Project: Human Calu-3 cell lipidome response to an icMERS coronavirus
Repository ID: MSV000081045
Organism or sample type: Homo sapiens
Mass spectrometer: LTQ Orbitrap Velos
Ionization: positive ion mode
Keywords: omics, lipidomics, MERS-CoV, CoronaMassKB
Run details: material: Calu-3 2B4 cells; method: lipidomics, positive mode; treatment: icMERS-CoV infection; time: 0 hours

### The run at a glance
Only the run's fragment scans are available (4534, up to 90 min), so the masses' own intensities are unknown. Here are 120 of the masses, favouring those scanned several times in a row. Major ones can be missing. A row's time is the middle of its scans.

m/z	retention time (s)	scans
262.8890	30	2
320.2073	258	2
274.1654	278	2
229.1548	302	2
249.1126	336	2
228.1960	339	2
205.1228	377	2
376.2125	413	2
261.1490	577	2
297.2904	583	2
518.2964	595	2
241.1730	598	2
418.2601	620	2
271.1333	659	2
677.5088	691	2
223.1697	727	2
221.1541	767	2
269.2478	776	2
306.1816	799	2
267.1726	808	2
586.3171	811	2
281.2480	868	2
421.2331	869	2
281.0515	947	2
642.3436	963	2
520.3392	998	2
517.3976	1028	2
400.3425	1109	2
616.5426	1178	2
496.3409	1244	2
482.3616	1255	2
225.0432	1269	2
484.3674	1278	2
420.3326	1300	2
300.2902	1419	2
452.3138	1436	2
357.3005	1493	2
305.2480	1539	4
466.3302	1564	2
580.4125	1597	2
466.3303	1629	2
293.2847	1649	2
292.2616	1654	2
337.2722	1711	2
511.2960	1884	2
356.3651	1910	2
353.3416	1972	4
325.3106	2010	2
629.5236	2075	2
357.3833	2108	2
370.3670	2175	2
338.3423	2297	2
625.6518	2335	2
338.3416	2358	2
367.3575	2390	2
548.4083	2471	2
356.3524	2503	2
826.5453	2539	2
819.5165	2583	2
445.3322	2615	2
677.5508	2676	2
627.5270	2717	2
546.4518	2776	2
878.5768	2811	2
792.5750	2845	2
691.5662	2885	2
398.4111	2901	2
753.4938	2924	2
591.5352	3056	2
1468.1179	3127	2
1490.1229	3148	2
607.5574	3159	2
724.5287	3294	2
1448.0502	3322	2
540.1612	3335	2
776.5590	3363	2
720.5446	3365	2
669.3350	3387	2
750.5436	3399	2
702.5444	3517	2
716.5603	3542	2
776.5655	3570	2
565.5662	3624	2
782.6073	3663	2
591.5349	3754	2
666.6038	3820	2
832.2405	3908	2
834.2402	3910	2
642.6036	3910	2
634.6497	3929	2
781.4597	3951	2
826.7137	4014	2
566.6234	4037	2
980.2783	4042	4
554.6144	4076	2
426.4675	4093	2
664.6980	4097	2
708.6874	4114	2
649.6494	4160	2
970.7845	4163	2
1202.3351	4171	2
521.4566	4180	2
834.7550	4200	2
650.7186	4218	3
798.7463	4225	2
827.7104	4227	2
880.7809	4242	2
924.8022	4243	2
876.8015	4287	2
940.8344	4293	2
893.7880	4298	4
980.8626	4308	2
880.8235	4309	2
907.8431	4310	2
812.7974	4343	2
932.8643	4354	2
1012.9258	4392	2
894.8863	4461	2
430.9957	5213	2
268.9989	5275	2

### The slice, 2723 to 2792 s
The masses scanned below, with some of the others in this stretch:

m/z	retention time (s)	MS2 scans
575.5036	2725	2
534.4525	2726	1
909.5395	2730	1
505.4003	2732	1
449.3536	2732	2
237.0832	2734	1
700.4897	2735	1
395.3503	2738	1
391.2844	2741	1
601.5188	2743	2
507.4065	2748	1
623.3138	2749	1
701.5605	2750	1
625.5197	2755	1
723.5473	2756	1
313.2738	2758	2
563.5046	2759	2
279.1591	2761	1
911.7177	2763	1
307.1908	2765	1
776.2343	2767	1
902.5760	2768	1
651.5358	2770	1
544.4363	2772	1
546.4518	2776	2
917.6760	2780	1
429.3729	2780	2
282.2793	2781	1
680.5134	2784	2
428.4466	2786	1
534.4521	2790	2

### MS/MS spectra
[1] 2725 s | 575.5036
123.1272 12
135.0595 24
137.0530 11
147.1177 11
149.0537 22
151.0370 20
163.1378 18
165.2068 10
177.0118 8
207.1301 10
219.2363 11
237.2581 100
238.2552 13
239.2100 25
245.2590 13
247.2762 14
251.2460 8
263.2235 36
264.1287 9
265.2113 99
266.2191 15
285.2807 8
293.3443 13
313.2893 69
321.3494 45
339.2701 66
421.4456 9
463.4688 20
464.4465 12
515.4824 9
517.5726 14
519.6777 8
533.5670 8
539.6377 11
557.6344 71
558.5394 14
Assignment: Tentative composition C37H67O4+.

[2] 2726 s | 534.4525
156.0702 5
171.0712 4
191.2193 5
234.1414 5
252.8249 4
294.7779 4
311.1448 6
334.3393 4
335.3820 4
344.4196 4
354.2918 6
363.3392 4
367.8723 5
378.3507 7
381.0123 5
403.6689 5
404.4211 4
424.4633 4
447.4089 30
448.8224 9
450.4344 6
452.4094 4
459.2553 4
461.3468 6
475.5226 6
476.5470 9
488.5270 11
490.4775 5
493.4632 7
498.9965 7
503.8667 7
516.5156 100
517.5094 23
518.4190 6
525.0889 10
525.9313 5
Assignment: Tentative composition C33H60NO4+. This scan alone may not settle the call. Some main peaks are unassigned, so the spectrum may be mixed.

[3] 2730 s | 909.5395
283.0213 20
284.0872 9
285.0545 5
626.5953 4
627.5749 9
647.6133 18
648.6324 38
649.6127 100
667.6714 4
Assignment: Tentative composition C47H81NaO13P+. The selected precursor is its M+2 isotope peak.

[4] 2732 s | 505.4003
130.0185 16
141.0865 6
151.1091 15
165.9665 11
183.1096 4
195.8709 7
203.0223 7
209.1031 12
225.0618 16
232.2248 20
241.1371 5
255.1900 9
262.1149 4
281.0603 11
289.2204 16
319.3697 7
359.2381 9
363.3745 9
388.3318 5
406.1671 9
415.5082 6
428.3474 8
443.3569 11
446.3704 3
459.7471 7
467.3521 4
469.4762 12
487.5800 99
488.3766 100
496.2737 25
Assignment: Tentative composition C30H53N2O4+.

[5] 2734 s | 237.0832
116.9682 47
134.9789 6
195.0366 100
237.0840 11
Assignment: Reads as inorganic or metal-containing ion.

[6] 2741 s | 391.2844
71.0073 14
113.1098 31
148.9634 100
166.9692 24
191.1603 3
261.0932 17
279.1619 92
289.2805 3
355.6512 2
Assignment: Tentative composition C24H39O4+. This scan alone may not settle the call. Some main peaks are unassigned, so the spectrum may be mixed.

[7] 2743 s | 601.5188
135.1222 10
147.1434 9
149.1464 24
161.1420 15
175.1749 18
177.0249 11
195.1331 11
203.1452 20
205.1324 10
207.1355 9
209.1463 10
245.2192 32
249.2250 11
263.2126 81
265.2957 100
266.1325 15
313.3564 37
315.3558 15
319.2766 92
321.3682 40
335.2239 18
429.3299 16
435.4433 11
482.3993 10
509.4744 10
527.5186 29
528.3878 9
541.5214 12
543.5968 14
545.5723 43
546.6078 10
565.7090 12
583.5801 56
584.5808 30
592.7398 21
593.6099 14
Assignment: Tentative composition C39H69O4+. This scan alone may not settle the call. Some main peaks are unassigned, so the spectrum may be mixed.

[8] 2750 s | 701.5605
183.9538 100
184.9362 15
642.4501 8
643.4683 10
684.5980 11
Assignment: Tentative composition C39H78N2O6P+. Some main peaks are unassigned, so the spectrum may be mixed.

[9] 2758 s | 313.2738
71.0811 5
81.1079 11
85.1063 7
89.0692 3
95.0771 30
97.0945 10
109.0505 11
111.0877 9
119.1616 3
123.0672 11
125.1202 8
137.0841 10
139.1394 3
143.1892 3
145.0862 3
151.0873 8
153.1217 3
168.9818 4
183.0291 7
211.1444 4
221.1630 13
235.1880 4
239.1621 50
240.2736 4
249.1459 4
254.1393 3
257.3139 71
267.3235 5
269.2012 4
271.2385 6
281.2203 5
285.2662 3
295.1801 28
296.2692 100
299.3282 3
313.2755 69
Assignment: The ion is C19H37O3+. This scan alone may not settle the call. Some main peaks are unassigned, so the spectrum may be mixed.

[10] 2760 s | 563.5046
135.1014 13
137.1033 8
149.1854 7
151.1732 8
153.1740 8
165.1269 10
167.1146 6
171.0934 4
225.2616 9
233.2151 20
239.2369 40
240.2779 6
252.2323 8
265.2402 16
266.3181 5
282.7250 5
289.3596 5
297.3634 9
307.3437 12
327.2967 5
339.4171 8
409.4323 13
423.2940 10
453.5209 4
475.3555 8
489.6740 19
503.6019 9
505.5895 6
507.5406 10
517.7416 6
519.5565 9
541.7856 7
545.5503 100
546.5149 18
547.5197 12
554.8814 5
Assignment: Tentative composition C36H67O4+.

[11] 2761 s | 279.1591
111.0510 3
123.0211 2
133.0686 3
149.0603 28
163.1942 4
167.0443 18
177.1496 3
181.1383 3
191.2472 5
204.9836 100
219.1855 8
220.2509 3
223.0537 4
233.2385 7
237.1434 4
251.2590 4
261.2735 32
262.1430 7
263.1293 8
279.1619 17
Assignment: Tentative composition C16H23O4+. Some main peaks are unassigned, so the spectrum may be mixed.

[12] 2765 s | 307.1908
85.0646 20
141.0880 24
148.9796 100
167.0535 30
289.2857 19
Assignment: Tentative composition C18H27O4+. This scan alone may not settle the call. Some main peaks are unassigned, so the spectrum may be mixed.

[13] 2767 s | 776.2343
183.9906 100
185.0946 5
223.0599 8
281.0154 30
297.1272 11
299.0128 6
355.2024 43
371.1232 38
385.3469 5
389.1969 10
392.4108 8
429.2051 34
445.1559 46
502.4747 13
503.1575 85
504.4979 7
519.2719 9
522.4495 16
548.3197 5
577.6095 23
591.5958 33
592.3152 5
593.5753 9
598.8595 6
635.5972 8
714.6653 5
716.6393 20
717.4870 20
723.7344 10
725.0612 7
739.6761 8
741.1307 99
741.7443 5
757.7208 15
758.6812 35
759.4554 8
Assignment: Reads as siloxane background ion. This scan alone may not settle the call.

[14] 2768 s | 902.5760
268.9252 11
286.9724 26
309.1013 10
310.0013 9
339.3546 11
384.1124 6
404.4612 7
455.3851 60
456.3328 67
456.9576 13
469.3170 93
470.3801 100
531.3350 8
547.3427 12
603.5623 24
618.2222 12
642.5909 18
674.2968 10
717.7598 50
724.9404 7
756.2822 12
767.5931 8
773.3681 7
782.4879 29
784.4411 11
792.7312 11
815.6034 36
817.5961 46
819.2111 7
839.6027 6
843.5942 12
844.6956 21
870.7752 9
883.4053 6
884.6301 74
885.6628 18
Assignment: Tentative composition C47H85NO13P+. This ion alone may not settle the call.

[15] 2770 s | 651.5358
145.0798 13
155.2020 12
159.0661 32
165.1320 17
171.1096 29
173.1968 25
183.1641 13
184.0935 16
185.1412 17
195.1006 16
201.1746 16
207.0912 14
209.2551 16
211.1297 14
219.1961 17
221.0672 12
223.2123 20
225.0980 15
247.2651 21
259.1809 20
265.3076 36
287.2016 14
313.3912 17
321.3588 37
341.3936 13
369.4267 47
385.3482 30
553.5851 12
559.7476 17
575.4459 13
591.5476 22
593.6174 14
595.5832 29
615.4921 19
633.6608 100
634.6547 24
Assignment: The ion is C43H71O4+. This scan alone may not settle the call. Some main peaks are unassigned, so the spectrum may be mixed.

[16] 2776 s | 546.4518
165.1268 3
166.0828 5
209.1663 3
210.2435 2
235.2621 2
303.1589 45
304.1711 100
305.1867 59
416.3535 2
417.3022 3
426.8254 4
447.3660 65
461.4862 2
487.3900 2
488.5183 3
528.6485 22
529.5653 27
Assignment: Tentative composition C34H60NO4+. This scan alone may not settle the call. Some main peaks are unassigned, so the spectrum may be mixed.

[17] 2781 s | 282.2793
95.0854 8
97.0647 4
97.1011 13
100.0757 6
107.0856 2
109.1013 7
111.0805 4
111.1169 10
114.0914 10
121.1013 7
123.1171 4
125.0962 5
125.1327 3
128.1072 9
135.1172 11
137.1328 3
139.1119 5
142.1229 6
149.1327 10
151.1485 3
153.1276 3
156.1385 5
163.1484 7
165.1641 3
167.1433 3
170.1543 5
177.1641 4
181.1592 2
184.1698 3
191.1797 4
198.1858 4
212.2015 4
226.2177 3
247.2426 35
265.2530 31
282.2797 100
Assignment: A weak lead: FA 18:1 amide, C18H35NO, [M+H]+.
Peak formulas, by exact mass:
- 95.0854 = C7H11+ (loss of C11H25NO)
- 97.0647 = C6H9O+ (loss of C12H27N)
- 97.1011 = C7H13+ (loss of C11H23NO)
- 100.0757 = C5H10NO+ (loss of C13H26)
- 107.0856 = C8H11+
- 109.1013 = C8H13+ (loss of C10H23NO)
- 111.0805 = C7H11O+ (loss of C11H25N)
- 111.1169 = C8H15+ (loss of C10H21NO)
- 114.0914 = C6H12NO+ (loss of C12H24)
- 121.1013 = C9H13+
- 123.1171 = C9H15+ (loss of C9H21NO)
- 125.0962 = C8H13O+ (loss of C10H23N)
- 125.1327 = C9H17+ (loss of C9H19NO)
- 128.1072 = C7H14NO+ (loss of C11H22)
- 135.1172 = C10H15+
- 137.1328 = C10H17+ (loss of C8H19NO)
- 139.1119 = C9H15O+ (loss of C9H21N)
- 142.1229 = C8H16NO+ (loss of C10H20)
- 149.1327 = C11H17+
- 151.1485 = C11H19+ (loss of C7H17NO)
- 153.1276 = C10H17O+ (loss of C8H19N)
- 156.1385 = C9H18NO+ (loss of C9H18)
- 165.1641 = C12H21+ (loss of C6H15NO)
- 167.1433 = C11H19O+ (loss of C7H17N)
- 170.1543 = C10H20NO+ (loss of C8H16)
- 181.1592 = C12H21O+ (loss of C6H15N)
- 184.1698 = C11H22NO+ (loss of C7H14)
- 198.1858 = C12H24NO+ (loss of C6H12)
- 212.2015 = C13H26NO+ (loss of C5H10)
- 226.2177 = C14H28NO+ (loss of C4H8)
- 247.2426 = C18H31+ (loss of H2O + NH3)
- 265.2530 = C18H33O+ (loss of NH3)
- 282.2797 = C18H36NO+ precursor

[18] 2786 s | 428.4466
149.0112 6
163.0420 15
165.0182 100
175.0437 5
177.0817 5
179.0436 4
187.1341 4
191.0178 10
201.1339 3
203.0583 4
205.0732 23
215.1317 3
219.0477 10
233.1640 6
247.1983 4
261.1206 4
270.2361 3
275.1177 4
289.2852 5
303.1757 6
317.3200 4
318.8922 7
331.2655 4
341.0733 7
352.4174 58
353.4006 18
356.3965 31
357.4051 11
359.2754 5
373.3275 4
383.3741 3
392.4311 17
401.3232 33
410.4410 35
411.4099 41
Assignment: The ion is C27H58NO2+. This scan alone may not settle the call.

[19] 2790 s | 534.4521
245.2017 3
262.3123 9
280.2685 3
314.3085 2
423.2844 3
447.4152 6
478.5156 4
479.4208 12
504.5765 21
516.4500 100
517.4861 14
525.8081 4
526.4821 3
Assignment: Tentative composition C33H60NO4+. Some main peaks are unassigned, so the spectrum may be mixed.

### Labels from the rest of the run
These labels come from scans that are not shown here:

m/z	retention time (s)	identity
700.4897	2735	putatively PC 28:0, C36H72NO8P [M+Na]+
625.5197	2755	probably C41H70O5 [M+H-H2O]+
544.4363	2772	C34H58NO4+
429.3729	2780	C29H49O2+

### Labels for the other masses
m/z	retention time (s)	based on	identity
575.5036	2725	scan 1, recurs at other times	tentatively C37H67O4+ (perhaps background, or a peak's tail)
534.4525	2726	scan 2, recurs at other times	tentatively C33H60NO4+ (the spectrum may be mixed) (perhaps background, or a peak's tail)
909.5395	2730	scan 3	perhaps an isotope peak of C47H81NaO13P+
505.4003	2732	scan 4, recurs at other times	tentatively C30H53N2O4+ (perhaps background, or a peak's tail)
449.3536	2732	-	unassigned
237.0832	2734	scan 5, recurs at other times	probably an inorganic or metal-containing ion (perhaps background, or a peak's tail)
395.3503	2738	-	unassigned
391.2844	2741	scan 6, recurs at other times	tentatively C24H39O4+ (the spectrum may be mixed) (perhaps background, or a peak's tail)
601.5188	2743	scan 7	tentatively C39H69O4+ (the spectrum may be mixed)
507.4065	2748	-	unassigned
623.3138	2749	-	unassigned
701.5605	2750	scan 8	tentatively C39H78N2O6P+ (the spectrum may be mixed)
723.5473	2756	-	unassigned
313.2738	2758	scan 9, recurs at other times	probably C19H37O3+ (the spectrum may be mixed) (perhaps background, or a peak's tail)
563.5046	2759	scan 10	tentatively C36H67O4+
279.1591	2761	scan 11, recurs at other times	tentatively C16H23O4+ (the spectrum may be mixed) (perhaps background, or a peak's tail)
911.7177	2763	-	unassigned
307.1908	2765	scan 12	tentatively C18H27O4+ (the spectrum may be mixed)
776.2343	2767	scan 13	probably a siloxane background ion
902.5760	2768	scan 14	tentatively C47H85NO13P+
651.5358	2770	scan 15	probably C43H71O4+ (the spectrum may be mixed)
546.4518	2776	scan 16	tentatively C34H60NO4+ (the spectrum may be mixed)
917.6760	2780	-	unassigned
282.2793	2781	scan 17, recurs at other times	tentatively FA 18:1 amide, C18H35NO [M+H]+, usually a lab contaminant (perhaps background, or a peak's tail)
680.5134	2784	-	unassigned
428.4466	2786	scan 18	probably C27H58NO2+
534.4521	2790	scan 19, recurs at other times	tentatively C33H60NO4+ (the spectrum may be mixed) (perhaps background, or a peak's tail)